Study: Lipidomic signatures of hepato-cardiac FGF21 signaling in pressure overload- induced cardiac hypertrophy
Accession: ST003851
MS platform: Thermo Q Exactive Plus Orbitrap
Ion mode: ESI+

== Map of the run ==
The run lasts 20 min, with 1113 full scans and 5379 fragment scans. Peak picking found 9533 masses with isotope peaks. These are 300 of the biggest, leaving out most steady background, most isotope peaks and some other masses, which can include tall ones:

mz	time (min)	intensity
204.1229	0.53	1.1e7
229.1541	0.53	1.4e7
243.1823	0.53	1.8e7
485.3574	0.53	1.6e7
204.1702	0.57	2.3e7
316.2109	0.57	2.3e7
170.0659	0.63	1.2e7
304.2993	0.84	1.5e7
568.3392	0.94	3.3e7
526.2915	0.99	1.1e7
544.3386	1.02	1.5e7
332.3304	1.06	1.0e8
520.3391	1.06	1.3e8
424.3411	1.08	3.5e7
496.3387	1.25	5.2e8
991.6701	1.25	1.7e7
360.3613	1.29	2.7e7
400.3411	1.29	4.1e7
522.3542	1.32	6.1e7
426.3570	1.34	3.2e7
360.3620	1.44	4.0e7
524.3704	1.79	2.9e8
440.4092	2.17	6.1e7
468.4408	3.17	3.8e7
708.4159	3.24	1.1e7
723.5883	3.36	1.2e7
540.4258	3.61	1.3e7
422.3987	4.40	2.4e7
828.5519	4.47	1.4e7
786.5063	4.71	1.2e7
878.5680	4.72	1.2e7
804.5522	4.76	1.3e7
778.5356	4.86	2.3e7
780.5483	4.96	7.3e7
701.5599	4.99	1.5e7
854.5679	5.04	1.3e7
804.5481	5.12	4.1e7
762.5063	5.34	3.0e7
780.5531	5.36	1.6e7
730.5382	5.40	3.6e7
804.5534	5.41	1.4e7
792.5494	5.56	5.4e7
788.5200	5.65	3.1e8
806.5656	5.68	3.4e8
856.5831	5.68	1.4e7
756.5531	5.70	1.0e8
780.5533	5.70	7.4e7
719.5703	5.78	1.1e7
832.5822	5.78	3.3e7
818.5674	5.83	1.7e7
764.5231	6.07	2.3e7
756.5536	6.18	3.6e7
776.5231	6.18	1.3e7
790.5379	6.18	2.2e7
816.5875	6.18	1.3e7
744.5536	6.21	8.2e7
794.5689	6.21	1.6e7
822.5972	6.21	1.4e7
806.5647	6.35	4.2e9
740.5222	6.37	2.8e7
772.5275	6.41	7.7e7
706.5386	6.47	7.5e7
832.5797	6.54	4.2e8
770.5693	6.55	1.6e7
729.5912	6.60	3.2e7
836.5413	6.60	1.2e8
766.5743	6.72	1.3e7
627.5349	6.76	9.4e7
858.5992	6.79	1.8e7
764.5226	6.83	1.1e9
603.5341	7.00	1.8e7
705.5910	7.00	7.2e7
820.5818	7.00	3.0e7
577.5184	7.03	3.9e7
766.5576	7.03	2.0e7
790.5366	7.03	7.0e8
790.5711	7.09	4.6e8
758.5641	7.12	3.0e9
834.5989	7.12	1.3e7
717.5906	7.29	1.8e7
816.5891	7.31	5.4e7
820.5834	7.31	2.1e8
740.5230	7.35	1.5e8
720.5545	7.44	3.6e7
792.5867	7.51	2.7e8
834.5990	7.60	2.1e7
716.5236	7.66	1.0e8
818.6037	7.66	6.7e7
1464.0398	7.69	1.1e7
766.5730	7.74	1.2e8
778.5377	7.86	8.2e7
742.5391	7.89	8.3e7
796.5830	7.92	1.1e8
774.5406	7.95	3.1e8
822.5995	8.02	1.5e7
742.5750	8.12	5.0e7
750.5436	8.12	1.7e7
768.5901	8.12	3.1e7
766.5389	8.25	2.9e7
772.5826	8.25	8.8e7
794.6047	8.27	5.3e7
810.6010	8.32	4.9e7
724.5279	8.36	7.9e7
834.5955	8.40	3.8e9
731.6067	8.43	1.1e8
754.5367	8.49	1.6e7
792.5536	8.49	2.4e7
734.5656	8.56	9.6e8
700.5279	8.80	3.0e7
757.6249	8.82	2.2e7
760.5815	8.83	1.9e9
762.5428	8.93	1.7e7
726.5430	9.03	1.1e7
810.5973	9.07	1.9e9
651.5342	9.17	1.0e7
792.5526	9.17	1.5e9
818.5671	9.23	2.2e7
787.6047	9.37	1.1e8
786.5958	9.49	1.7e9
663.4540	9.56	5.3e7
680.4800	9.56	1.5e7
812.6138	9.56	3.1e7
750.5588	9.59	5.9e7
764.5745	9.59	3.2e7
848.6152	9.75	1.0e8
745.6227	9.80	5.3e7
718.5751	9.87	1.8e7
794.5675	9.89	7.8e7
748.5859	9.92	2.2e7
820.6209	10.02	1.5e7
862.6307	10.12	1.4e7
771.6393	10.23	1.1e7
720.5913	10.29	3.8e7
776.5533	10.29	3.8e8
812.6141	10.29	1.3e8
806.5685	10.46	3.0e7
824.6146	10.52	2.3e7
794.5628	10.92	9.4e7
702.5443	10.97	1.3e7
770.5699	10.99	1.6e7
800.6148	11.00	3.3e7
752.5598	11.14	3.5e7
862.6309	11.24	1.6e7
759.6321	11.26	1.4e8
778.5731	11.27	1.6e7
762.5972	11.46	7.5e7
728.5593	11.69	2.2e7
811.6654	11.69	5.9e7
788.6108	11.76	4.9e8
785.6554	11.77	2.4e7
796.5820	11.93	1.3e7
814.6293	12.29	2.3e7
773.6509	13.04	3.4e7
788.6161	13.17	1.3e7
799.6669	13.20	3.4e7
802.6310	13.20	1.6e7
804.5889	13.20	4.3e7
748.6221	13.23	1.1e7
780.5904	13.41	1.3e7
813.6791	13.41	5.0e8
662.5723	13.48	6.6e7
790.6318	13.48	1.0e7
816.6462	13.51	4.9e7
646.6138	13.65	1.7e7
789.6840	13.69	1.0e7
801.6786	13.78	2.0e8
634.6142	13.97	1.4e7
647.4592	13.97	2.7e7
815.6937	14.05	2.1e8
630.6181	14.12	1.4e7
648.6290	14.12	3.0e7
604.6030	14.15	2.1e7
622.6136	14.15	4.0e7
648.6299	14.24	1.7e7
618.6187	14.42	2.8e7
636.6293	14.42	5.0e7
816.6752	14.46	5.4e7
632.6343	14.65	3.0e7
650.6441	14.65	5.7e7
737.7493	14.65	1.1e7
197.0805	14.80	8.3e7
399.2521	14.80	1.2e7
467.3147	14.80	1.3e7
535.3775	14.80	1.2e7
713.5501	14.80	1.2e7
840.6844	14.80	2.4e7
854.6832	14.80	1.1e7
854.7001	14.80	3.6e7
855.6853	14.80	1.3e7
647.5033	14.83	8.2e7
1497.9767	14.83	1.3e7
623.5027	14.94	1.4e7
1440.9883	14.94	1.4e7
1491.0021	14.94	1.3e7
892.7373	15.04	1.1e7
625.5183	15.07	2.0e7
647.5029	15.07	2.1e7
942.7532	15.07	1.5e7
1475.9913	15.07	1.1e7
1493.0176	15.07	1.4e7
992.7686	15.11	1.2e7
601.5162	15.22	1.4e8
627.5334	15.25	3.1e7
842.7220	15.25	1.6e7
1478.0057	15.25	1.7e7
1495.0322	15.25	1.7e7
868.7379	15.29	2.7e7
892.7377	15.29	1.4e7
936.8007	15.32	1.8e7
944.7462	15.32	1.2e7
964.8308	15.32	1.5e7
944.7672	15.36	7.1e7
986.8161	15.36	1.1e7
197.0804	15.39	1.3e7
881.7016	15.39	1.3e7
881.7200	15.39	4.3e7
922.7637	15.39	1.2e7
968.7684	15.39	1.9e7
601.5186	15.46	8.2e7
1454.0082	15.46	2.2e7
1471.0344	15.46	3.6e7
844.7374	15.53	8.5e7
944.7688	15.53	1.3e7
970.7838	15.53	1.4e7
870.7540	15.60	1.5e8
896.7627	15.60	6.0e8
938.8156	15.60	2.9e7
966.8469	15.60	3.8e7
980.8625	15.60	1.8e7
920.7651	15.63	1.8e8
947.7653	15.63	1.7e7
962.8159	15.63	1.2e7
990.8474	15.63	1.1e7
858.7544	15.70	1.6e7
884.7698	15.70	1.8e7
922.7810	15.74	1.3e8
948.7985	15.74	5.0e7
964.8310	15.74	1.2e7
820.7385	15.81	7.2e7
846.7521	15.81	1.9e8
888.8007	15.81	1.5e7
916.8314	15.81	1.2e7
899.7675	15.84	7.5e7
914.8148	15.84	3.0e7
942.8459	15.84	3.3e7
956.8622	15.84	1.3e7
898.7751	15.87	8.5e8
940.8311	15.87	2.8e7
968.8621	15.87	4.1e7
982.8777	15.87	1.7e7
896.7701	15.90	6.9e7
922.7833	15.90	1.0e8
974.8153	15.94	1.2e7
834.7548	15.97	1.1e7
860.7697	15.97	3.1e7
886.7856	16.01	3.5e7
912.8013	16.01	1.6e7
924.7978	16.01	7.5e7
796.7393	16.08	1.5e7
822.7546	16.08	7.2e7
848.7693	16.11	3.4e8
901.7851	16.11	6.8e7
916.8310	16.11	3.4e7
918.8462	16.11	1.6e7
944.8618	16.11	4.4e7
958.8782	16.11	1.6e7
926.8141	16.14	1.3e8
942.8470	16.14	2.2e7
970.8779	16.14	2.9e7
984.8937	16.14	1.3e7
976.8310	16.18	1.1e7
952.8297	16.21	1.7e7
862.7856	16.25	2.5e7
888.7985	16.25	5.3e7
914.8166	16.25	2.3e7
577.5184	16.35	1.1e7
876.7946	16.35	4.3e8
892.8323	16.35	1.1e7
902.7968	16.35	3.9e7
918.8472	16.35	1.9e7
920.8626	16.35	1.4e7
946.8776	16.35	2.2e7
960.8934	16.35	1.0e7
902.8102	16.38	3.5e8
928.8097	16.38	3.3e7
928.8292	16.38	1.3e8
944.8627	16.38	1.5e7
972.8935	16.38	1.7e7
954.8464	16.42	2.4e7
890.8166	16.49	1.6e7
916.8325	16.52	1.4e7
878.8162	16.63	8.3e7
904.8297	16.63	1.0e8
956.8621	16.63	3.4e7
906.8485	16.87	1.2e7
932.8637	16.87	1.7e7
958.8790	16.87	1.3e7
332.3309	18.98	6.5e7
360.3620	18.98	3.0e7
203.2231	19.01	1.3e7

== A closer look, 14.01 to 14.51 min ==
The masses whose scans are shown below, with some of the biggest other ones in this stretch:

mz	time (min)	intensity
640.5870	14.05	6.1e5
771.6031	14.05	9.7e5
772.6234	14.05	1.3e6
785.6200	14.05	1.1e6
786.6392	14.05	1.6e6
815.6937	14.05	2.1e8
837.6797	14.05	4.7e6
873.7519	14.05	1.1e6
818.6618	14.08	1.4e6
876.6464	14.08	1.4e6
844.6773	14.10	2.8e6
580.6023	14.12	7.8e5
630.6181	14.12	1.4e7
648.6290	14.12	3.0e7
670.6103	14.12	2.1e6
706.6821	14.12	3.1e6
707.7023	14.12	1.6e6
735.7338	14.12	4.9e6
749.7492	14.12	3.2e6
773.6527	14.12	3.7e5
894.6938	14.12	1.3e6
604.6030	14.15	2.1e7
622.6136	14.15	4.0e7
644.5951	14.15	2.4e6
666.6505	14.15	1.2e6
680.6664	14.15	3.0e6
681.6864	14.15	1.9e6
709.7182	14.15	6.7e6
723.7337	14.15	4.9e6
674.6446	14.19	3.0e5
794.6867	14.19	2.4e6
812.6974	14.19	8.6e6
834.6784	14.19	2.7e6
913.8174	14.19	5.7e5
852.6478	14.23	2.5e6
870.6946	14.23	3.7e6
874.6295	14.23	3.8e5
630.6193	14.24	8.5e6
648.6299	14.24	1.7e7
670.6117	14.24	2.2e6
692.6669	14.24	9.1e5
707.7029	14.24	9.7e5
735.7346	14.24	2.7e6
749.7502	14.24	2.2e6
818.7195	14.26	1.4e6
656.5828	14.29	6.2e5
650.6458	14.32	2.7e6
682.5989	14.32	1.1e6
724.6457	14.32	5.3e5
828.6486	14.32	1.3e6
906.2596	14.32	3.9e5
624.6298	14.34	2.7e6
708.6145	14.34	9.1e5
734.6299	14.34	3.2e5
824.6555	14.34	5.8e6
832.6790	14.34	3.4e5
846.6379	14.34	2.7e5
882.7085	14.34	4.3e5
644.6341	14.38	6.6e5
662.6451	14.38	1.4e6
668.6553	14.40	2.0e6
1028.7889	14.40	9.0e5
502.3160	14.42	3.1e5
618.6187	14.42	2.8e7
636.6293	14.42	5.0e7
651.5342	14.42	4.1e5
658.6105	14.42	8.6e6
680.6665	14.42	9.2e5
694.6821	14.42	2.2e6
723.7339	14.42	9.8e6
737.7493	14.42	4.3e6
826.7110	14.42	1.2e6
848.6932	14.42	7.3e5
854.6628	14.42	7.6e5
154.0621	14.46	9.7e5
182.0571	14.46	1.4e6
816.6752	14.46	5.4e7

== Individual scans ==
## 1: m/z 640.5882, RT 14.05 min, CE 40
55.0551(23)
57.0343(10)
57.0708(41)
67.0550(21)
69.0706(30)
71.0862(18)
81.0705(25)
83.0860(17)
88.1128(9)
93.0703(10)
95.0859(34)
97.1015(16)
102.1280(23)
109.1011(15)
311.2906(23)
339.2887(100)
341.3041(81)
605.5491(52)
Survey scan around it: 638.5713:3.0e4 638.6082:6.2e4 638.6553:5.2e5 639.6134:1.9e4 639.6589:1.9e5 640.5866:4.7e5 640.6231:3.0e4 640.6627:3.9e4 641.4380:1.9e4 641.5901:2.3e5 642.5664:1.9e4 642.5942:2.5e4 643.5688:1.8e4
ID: Composition C39H78NO5+; not identified further. Likely class: Glycerolipids.
Annotated peaks:
605.5491: C39H73O4+ loss of H2O + NH3
341.3041: C21H41O3+
339.2887: C21H39O3+
109.1011: C8H13+
97.1015: C7H13+
95.0859: C7H11+
93.0703: C7H9+
83.0860: C6H11+
81.0705: C6H9+
71.0862: C5H11+
69.0706: C5H9+
67.0550: C5H7+
57.0708: C4H9+
57.0343: C3H5O+
55.0551: C4H7+

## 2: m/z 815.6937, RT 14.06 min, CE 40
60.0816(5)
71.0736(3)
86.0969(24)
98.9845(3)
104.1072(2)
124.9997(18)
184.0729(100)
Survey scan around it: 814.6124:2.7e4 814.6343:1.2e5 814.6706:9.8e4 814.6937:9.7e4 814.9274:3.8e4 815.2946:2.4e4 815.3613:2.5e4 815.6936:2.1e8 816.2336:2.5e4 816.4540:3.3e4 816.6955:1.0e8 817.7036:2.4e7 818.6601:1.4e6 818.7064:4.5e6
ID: [M+H]+ of SM 42:1;O2, C47H95N2O6P.
Annotated peaks:
124.9997: C2H6O4P+
86.0969: C5H12N+
60.0816: C3H10N+

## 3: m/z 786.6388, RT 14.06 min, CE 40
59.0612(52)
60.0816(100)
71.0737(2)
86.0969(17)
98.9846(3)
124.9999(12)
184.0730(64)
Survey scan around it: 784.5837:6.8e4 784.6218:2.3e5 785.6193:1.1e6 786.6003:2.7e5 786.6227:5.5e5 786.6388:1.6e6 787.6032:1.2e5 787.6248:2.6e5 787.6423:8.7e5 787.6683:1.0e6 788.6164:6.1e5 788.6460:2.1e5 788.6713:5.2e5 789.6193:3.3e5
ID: The ion is best explained as C45H89NO7P+.
Annotated peaks:
124.9999: C2H6O4P+
86.0969: C5H12N+
60.0816: C3H10N+

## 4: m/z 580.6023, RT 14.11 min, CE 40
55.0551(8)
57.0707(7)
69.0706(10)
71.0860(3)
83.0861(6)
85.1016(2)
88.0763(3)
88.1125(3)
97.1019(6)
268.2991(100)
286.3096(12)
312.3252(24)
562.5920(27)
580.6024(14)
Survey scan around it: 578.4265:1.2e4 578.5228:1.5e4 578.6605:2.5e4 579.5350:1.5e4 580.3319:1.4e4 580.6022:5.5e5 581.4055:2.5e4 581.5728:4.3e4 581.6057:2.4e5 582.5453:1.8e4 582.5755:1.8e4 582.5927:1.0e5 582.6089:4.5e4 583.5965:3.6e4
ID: Likely formula C38H77NO2 ([M+H]+, ion C38H78NO2+).
Annotated peaks:
580.6024: precursor
562.5920: C38H76NO+ loss of H2O
312.3252: C20H42NO+
286.3096: C18H40NO+
268.2991: C18H38N+
97.1019: C7H13+
83.0861: C6H11+
69.0706: C5H9+
57.0707: C4H9+
55.0551: C4H7+
Structure candidates for C38H77NO2 [M+H]+, most likely first:
N-[(2S,3R)-3-hydroxyoctadecan-2-yl]icosanamide, CCCCCCCCCCCCCCCCCCCC(=O)NC(C)C(O)CCCCCCCCCCCCCCC: 28%
N-(1-hydroxyoctadecan-2-yl)icosanamide, CCCCCCCCCCCCCCCCCCCC(=O)NC(CO)CCCCCCCCCCCCCCCC: 7%
none of these: 65%

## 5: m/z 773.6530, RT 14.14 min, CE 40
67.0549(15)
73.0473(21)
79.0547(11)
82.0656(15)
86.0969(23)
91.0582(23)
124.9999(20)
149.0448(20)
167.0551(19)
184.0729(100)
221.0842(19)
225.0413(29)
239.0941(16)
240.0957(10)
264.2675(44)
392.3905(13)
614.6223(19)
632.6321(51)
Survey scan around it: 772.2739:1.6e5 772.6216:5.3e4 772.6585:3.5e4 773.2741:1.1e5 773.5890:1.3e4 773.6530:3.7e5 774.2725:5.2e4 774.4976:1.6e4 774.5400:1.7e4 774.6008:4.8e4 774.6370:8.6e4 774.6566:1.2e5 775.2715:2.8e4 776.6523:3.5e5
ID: Best ion formula, uncertain: C44H90N2O6P+.
Annotated peaks:
632.6321: C42H82NO2+
614.6223: C42H80NO+
392.3905: C26H50NO+
124.9999: C2H6O4P+
86.0969: C5H12N+
82.0656: C5H8N+
79.0547: C6H7+
67.0549: C5H7+

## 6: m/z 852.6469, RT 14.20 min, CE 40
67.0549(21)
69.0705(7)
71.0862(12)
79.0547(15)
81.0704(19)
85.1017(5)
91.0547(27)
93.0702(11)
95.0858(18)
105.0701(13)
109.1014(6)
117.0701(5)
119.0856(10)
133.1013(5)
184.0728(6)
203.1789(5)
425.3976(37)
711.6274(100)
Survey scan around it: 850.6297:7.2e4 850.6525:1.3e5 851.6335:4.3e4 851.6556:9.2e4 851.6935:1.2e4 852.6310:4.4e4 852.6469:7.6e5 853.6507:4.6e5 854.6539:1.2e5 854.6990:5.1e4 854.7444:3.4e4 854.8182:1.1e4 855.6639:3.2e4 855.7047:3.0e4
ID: Composition C49H91NO8P+; not identified further. Likely class: Glycerophospholipids.
Annotated peaks:
711.6274: C47H83O4+
425.3976: C27H53O3+
203.1789: C15H23+
133.1013: C10H13+
119.0856: C9H11+
117.0701: C9H9+
109.1014: C8H13+
105.0701: C8H9+
95.0858: C7H11+
93.0702: C7H9+
91.0547: C7H7+
85.1017: C6H13+
81.0704: C6H9+
79.0547: C6H7+
71.0862: C5H11+
69.0705: C5H9+
67.0549: C5H7+

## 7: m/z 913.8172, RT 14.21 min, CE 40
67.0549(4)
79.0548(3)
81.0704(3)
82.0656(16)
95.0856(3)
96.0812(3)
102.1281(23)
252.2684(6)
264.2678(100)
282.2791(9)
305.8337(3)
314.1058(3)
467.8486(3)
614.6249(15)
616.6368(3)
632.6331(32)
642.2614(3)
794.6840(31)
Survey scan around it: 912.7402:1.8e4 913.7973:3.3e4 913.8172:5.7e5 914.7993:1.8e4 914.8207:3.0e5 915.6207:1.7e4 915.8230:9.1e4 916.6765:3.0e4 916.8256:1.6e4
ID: [M+NH4]+ of HexCer 48:1;O2, C54H105NO8.
Annotated peaks:
632.6331: C42H82NO2+
282.2791: C18H36NO+
264.2678: C18H34N+
252.2684: C17H34N+
102.1281: C6H16N+
82.0656: C5H8N+

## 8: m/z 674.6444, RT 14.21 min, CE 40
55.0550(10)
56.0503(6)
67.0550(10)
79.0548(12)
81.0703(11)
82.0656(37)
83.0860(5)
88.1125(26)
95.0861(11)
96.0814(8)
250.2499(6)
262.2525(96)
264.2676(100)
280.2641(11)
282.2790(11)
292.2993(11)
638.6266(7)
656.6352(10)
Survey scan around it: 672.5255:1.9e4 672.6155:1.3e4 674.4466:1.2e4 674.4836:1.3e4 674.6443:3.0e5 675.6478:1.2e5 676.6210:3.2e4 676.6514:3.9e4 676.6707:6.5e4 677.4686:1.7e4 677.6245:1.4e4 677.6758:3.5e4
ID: Level 3: Cer 44:3;O2 | C44H83NO3 | [M+H]+.
Annotated peaks:
656.6352: C44H82NO2+ loss of H2O
638.6266: C44H80NO+ loss of 2 H2O
292.2993: C20H38N+
282.2790: C18H36NO+
280.2641: C18H34NO+
262.2525: C18H32N+
96.0814: C6H10N+
95.0861: C7H11+
88.1125: C5H14N+
83.0860: C6H11+
82.0656: C5H8N+
81.0703: C6H9+
79.0548: C6H7+
67.0550: C5H7+
56.0503: C3H6N+
55.0550: C4H7+

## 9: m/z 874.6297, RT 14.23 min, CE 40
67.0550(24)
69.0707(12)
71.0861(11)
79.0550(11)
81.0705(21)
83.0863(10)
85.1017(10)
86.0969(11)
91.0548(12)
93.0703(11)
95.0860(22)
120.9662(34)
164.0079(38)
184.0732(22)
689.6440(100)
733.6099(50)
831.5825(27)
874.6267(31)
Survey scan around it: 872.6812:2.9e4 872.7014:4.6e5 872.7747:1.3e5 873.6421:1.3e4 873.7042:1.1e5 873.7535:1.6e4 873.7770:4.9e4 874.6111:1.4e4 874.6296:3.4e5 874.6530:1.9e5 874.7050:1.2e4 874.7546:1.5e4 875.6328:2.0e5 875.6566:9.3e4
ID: Composition C49H90NNaO8P+; not identified further. Likely class: Glycerophospholipids. This ion alone may not settle the call.
Annotated peaks:
874.6267: precursor
831.5825: C46H83NNaO8P+•
733.6099: C47H82NaO4+
164.0079: C2H8NNaO4P+
95.0860: C7H11+
93.0703: C7H9+
91.0548: C7H7+
86.0969: C5H12N+
85.1017: C6H13+
83.0863: C6H11+
81.0705: C6H9+
79.0550: C6H7+
71.0861: C5H11+
69.0707: C5H9+
67.0550: C5H7+

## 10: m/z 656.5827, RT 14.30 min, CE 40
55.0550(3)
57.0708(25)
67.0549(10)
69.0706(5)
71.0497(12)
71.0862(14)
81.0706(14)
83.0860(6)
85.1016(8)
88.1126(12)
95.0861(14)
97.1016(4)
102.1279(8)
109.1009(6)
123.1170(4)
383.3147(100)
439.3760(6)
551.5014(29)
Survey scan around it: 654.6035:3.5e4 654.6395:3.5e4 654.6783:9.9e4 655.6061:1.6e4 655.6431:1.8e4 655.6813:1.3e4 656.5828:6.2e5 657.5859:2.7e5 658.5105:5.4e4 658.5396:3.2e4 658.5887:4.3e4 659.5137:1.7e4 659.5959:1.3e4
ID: Likely formula C39H74O6 ([M+NH4]+, ion C39H78NO6+). Likely class: Glycerolipids.
Annotated peaks:
383.3147: C23H43O4+
123.1170: C9H15+
109.1009: C8H13+
97.1016: C7H13+
95.0861: C7H11+
85.1016: C6H13+
83.0860: C6H11+
81.0706: C6H9+
71.0862: C5H11+
71.0497: C4H7O+
69.0706: C5H9+
67.0549: C5H7+
57.0708: C4H9+

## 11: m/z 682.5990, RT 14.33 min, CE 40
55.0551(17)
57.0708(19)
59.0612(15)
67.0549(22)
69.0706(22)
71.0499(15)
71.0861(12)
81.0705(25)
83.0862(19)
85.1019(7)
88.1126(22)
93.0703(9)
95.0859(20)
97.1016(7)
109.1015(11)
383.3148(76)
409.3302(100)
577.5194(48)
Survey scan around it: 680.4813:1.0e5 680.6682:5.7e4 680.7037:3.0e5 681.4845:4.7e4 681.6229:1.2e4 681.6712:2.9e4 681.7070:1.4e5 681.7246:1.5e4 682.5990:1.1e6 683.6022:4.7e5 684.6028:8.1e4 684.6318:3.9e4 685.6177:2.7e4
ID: Composition C41H80NO6+; not identified further. Likely class: Glycerolipids.
Annotated peaks:
577.5194: C37H69O4+
409.3302: C25H45O4+
383.3148: C23H43O4+
109.1015: C8H13+
97.1016: C7H13+
95.0859: C7H11+
93.0703: C7H9+
85.1019: C6H13+
83.0862: C6H11+
81.0705: C6H9+
71.0861: C5H11+
71.0499: C4H7O+
69.0706: C5H9+
67.0549: C5H7+
57.0708: C4H9+
55.0551: C4H7+

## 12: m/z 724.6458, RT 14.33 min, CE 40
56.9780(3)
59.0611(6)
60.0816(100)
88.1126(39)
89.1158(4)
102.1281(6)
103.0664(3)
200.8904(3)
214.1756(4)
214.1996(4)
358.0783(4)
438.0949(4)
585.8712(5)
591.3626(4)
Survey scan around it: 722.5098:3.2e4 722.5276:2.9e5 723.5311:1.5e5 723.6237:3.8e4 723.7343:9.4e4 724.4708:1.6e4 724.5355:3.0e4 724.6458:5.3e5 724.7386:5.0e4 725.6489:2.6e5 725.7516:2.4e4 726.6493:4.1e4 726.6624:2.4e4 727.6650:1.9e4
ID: Low-mass fragments fit 102.1281 C6H16N+, 88.1126 C5H14N+, 60.0816 C3H10N+, 59.0611 C2H7N2+.

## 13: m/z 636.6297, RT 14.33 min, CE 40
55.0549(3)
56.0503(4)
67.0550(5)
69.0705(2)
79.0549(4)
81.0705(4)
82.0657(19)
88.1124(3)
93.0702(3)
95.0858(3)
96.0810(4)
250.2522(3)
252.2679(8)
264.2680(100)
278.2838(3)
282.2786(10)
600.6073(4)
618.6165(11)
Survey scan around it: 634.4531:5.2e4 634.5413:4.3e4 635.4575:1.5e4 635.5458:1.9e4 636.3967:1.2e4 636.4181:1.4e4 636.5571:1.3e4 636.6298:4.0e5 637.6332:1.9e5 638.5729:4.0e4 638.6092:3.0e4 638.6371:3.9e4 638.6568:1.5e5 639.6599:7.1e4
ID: Lipid: Cer 18:1;O2/23:0 (C41H81NO3, [M+H]+).
Annotated peaks:
618.6165: C41H80NO2+ loss of H2O
282.2786: C18H36NO+
264.2680: C18H34N+
252.2679: C17H34N+
96.0810: C6H10N+
82.0657: C5H8N+
79.0549: C6H7+
67.0550: C5H7+
56.0503: C3H6N+

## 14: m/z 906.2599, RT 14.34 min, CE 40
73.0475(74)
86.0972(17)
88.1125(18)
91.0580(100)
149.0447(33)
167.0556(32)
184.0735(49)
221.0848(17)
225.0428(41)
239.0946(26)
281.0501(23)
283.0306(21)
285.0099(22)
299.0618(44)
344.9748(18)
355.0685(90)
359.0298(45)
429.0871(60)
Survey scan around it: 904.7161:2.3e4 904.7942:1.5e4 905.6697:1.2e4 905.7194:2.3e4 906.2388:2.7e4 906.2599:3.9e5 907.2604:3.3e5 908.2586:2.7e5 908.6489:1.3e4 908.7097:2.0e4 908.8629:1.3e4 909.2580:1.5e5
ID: Low-mass fragments fit 88.1125 C5H14N+, 86.0972 C5H12N+.

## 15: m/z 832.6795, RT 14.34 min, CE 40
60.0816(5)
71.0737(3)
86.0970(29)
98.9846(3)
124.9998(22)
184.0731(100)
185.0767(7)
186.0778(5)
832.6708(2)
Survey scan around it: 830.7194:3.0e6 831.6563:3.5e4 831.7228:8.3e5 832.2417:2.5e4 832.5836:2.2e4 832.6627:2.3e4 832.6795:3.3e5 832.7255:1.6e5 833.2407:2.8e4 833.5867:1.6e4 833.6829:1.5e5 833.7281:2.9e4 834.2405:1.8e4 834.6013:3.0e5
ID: PC 39:0, C47H94NO8P, [M+H]+; phosphatidylcholine by its class-specific fragments. Only the total of carbons and double bonds is known.
Annotated peaks:
124.9998: C2H6O4P+
86.0970: C5H12N+
60.0816: C3H10N+

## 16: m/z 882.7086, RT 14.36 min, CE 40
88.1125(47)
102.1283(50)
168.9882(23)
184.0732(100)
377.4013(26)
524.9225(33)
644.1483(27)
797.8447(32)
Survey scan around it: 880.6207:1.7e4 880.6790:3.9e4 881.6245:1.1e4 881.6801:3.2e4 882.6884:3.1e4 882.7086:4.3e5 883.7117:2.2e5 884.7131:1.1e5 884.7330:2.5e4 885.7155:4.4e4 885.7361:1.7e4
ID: Low-mass fragments fit 102.1283 C6H16N+, 88.1125 C5H14N+.

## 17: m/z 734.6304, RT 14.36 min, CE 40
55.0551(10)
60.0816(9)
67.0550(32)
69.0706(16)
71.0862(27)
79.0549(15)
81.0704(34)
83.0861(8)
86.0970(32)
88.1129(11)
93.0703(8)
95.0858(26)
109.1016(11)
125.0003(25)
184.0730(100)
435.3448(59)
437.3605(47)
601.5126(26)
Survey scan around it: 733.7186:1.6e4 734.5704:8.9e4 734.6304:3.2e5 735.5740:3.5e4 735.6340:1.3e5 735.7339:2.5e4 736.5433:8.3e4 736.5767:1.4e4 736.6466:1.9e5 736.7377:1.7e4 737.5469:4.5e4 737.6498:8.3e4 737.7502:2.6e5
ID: Low-mass fragments fit 109.1016 C8H13+, 95.0858 C7H11+, 93.0703 C7H9+, 88.1129 C5H14N+, 86.0970 C5H12N+, 83.0861 C6H11+, 81.0704 C6H9+, 79.0549 C6H7+, 71.0862 C5H11+, 69.0706 C5H9+, 67.0550 C5H7+, 60.0816 C3H10N+, 55.0551 C4H7+.

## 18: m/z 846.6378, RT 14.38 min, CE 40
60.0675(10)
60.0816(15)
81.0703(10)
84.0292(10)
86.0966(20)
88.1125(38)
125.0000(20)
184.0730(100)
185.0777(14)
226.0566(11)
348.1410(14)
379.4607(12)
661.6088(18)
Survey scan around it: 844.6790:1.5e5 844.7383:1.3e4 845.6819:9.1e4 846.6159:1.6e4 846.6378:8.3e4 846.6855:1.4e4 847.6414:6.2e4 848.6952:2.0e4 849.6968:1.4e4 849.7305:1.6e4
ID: Likely formula C50H88NO7P ([M+H]+, ion C50H89NO7P+).
Annotated peaks:
125.0000: C2H6O4P+
88.1125: C5H14N+
86.0966: C5H12N+
81.0703: C6H9+
60.0816: C3H10N+

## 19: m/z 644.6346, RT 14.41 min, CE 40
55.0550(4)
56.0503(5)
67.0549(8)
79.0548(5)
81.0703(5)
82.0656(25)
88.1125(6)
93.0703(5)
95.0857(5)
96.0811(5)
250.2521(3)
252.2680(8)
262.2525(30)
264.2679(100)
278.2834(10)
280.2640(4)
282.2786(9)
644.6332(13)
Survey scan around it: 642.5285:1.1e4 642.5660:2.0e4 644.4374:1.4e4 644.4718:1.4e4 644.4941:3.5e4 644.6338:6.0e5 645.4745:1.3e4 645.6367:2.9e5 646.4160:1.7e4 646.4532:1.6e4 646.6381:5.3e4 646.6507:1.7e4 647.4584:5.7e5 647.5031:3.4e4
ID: ceramide; Cer 43:2;O2; C43H83NO3; [M+H-H2O]+. Sum composition; the individual chains are not resolved.
Annotated peaks:
644.6332: precursor
282.2786: C18H36NO+
278.2834: C19H36N+
264.2679: C18H34N+
262.2525: C18H32N+
252.2680: C17H34N+
96.0811: C6H10N+
95.0857: C7H11+
93.0703: C7H9+
88.1125: C5H14N+
82.0656: C5H8N+
81.0703: C6H9+
79.0548: C6H7+
67.0549: C5H7+
56.0503: C3H6N+

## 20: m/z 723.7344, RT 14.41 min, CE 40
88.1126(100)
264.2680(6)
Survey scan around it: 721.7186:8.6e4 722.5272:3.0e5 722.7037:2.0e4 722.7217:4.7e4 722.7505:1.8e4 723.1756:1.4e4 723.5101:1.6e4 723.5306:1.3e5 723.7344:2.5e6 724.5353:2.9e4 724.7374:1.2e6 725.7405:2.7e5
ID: A weak lead: Cer 46:1;O2, C46H91NO3, [M+NH4]+. A better scan would help confirm this.
Annotated peaks:
264.2680: C18H34N+
88.1126: C5H14N+

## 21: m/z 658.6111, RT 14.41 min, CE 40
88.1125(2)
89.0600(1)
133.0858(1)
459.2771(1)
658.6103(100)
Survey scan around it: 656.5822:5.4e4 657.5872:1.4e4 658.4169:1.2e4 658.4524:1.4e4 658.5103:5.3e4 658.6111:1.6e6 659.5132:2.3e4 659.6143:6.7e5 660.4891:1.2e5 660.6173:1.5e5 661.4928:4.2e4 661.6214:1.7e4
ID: Appears at about the same time as scan 13, and together they fit one molecule, C41H81NO3, as [M+H]+ there and [M+Na]+ here. A weak lead: Cer 41:1;O2, C41H81NO3, [M+Na]+. This ion alone may not settle the call.
Annotated peaks:
658.6103: precursor
88.1125: C5H14N+

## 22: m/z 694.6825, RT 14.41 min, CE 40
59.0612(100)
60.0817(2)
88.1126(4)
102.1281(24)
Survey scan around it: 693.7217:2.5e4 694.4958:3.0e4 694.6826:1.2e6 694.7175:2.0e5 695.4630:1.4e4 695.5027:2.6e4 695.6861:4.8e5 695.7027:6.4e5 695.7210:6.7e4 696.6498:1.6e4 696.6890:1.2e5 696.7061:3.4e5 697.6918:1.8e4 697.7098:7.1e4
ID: Tentative formulas, best first: C43H88N3O3+, score 0.72. Top candidate: [M+H]+ of C43H87N3O3. Under C43H88N3O3+: assigned product ions: 102.1281 C6H16N+, 59.0612 C2H7N2+.

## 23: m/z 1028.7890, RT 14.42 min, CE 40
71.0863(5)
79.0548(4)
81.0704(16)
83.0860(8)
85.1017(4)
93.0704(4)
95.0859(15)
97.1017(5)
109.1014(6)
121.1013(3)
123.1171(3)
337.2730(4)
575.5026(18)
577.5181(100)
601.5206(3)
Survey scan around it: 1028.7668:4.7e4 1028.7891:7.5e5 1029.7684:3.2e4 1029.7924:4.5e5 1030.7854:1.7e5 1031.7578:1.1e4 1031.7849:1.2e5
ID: Low-mass fragments fit 109.1014 C8H13+, 95.0859 C7H11+, 83.0860 C6H11+, 81.0704 C6H9+.

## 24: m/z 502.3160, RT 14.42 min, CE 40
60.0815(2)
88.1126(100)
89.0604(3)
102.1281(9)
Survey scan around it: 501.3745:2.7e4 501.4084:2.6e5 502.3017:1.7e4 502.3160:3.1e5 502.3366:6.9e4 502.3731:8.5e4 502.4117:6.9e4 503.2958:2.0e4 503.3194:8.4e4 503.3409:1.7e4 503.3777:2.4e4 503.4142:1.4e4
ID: Best ion formula, uncertain: C29H44NO6+. The call may need more than this one scan.

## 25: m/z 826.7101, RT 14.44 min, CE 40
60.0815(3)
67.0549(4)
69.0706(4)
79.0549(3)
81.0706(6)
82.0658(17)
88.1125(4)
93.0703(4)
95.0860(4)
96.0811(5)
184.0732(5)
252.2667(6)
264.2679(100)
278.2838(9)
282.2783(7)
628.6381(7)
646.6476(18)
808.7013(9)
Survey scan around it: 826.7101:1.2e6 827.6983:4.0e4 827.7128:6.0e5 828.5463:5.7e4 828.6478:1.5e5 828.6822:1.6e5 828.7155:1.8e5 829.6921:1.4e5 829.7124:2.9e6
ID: The fragments point to hexosylceramide: HexCer 18:1;O2/25:0, C49H95NO8, [M+H]+.
Annotated peaks:
808.7013: C49H94NO7+ loss of H2O
646.6476: C43H84NO2+
628.6381: C43H82NO+
282.2783: C18H36NO+
278.2838: C19H36N+
264.2679: C18H34N+
96.0811: C6H10N+
95.0860: C7H11+
88.1125: C5H14N+
82.0658: C5H8N+
81.0706: C6H9+
67.0549: C5H7+

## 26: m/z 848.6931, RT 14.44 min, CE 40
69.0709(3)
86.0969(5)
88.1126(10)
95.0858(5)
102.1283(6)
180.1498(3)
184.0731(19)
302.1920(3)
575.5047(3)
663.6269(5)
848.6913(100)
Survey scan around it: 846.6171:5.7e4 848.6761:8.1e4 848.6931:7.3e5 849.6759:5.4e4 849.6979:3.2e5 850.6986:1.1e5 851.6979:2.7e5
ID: Elutes with scan 25, and together they fit one molecule, C49H95NO8, as [M+H]+ there and [M+Na]+ here. Without that clue: Low-mass fragments fit 102.1283 C6H16N+, 95.0858 C7H11+, 88.1126 C5H14N+, 86.0969 C5H12N+, 69.0709 C5H9+.

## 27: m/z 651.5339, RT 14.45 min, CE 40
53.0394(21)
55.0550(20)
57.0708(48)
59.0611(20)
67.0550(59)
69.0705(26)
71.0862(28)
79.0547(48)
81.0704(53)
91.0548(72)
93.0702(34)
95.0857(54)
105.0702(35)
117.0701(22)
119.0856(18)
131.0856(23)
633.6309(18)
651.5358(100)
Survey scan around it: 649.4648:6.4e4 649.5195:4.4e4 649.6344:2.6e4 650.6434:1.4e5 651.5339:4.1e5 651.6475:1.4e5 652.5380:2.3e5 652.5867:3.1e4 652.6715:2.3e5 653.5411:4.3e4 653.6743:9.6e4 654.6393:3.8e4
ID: Best ion formula, uncertain: C43H71O4+.
Annotated peaks:
651.5358: precursor
131.0856: C10H11+
119.0856: C9H11+
117.0701: C9H9+
105.0702: C8H9+
95.0857: C7H11+
93.0702: C7H9+
91.0548: C7H7+
81.0704: C6H9+
79.0547: C6H7+
71.0862: C5H11+
69.0705: C5H9+
67.0550: C5H7+
57.0708: C4H9+
55.0550: C4H7+
53.0394: C4H5+

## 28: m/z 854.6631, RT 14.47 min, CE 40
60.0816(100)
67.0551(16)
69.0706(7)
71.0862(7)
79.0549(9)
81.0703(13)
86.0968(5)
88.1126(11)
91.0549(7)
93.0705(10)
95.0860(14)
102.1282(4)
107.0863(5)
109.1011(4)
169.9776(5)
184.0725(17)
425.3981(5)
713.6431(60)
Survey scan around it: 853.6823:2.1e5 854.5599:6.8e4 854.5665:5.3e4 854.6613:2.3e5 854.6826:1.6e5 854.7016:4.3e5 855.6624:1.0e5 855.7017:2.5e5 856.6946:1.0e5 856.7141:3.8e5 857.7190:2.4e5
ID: Composition C49H93NO8P+; not identified further. Likely class: Glycerophospholipids.
Annotated peaks:
713.6431: C47H85O4+
425.3981: C27H53O3+
107.0863: C8H11+
102.1282: C6H16N+
95.0860: C7H11+
93.0705: C7H9+
91.0549: C7H7+
88.1126: C5H14N+
86.0968: C5H12N+
81.0703: C6H9+
79.0549: C6H7+
71.0862: C5H11+
69.0706: C5H9+
67.0551: C5H7+
60.0816: C3H10N+

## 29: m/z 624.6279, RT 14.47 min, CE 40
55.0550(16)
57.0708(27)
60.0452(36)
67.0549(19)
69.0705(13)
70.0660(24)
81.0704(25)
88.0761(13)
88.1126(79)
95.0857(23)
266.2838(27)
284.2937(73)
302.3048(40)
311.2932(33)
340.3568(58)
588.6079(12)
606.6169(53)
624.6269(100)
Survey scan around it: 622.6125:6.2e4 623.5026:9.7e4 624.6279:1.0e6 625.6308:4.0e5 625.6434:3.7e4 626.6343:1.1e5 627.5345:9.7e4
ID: Likely the lipid Cer 40:0;O2 (C40H81NO3, [M+H]+). A better scan would help confirm this.
Annotated peaks:
624.6269: precursor
606.6169: C40H80NO2+ loss of H2O
588.6079: C40H78NO+ loss of 2 H2O
340.3568: C22H46NO+
302.3048: C18H40NO2+
266.2838: C18H36N+
95.0857: C7H11+
88.1126: C5H14N+
88.0761: C4H10NO+
81.0704: C6H9+
70.0660: C4H8N+
69.0705: C5H9+
67.0549: C5H7+
60.0452: C2H6NO+
57.0708: C4H9+
55.0550: C4H7+

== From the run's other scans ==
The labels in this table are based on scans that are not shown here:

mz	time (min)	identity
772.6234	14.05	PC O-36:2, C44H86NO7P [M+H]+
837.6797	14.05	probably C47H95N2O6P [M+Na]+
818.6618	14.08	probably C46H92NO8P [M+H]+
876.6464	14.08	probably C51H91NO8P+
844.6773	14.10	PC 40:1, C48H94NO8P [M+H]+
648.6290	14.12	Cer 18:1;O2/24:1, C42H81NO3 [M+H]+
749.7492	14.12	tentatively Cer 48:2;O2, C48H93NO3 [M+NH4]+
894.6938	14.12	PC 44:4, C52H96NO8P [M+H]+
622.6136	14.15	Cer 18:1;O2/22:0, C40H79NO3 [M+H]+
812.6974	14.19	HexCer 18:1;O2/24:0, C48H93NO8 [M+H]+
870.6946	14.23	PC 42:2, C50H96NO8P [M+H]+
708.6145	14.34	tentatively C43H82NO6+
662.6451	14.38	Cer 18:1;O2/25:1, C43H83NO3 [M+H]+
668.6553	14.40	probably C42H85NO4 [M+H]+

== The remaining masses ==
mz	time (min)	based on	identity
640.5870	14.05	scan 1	C39H78NO5+
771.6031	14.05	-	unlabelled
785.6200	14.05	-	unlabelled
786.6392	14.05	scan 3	C45H89NO7P+
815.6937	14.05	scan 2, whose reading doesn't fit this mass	unlabelled
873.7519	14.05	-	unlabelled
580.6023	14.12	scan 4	probably C38H77NO2 [M+H]+
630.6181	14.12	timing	probably [M+H-H2O]+ of the molecule that gives 648.6290 (Cer 18:1;O2/24:1)
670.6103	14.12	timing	probably [M+Na]+ of the molecule that gives 648.6290 (Cer 18:1;O2/24:1)
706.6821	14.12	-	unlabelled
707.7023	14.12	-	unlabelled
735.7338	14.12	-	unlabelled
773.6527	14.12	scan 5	tentatively C44H90N2O6P+
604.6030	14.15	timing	probably [M+H-H2O]+ of the molecule that gives 622.6136 (Cer 18:1;O2/22:0)
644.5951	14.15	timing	probably [M+Na]+ of the molecule that gives 622.6136 (Cer 18:1;O2/22:0)
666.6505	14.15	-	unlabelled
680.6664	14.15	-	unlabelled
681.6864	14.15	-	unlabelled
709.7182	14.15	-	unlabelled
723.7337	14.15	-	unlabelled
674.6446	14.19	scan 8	Cer 44:3;O2, C44H83NO3 [M+H]+
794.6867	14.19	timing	probably [M+H-H2O]+ of the molecule that gives 812.6974 (HexCer 18:1;O2/24:0)
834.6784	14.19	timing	probably [M+Na]+ of the molecule that gives 812.6974 (HexCer 18:1;O2/24:0)
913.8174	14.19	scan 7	HexCer 48:1;O2, C54H105NO8 [M+NH4]+
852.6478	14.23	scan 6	C49H91NO8P+
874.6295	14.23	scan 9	probably C49H90NNaO8P+
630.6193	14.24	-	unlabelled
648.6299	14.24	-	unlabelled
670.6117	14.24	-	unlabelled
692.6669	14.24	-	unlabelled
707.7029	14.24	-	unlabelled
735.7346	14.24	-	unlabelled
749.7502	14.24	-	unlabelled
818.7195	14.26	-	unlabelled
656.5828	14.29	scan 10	probably C39H74O6 [M+NH4]+
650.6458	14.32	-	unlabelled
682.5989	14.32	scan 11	C41H80NO6+
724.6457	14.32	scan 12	unlabelled
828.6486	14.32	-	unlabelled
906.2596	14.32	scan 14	unlabelled
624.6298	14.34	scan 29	likely Cer 40:0;O2, C40H81NO3 [M+H]+
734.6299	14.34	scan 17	unlabelled
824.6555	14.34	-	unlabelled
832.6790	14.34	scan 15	PC 39:0, C47H94NO8P [M+H]+
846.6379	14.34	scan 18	probably C50H88NO7P [M+H]+
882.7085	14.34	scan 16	unlabelled
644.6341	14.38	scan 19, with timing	probably [M+H-H2O]+ of the molecule that gives 662.6451 (Cer 18:1;O2/25:1)
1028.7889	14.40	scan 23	unlabelled
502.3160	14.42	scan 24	tentatively C29H44NO6+
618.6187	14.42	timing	probably [M+H-H2O]+ of the molecule that gives 636.6293 (Cer 18:1;O2/23:0)
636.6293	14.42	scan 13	Cer 18:1;O2/23:0, C41H81NO3 [M+H]+
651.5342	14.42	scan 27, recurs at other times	tentatively C43H71O4+ (perhaps background, or a peak's tail)
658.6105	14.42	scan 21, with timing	probably [M+Na]+ of the molecule that gives 636.6293 (Cer 18:1;O2/23:0)
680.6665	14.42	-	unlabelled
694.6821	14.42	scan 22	unlabelled
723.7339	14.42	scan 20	tentatively Cer 46:1;O2, C46H91NO3 [M+NH4]+
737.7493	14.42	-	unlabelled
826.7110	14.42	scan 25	HexCer 18:1;O2/25:0, C49H95NO8 [M+H]+
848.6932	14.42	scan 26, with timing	probably [M+Na]+ of the molecule that gives 826.7110 (HexCer 18:1;O2/25:0)
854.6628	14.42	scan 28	C49H93NO8P+
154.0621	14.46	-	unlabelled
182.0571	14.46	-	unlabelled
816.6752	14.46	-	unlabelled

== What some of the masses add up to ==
- At 14.12 min, 3 masses probably come from one molecule, Cer 18:1;O2/24:1 (C42H81NO3): 648.6290 [M+H]+, 670.6103 [M+Na]+ and 630.6181 [M+H-H2O]+.
- At 14.15 min, 3 masses probably come from one molecule, Cer 18:1;O2/22:0 (C40H79NO3): 622.6136 [M+H]+, 644.5951 [M+Na]+ and 604.6030 [M+H-H2O]+.
- At 14.19 min, 3 masses probably come from one molecule, HexCer 18:1;O2/24:0 (C48H93NO8): 812.6974 [M+H]+, 834.6784 [M+Na]+ and 794.6867 [M+H-H2O]+.
- At 14.38 min, 2 masses probably come from one molecule, Cer 18:1;O2/25:1 (C43H83NO3): 662.6451 [M+H]+ and 644.6341 [M+H-H2O]+.
- At 14.42 min, 3 masses probably come from one molecule, Cer 18:1;O2/23:0 (C41H81NO3): 636.6293 [M+H]+, 658.6105 [M+Na]+ and 618.6187 [M+H-H2O]+.
- At 14.42 min, 2 masses probably come from one molecule, HexCer 18:1;O2/25:0 (C49H95NO8): 826.7110 [M+H]+ and 848.6932 [M+Na]+.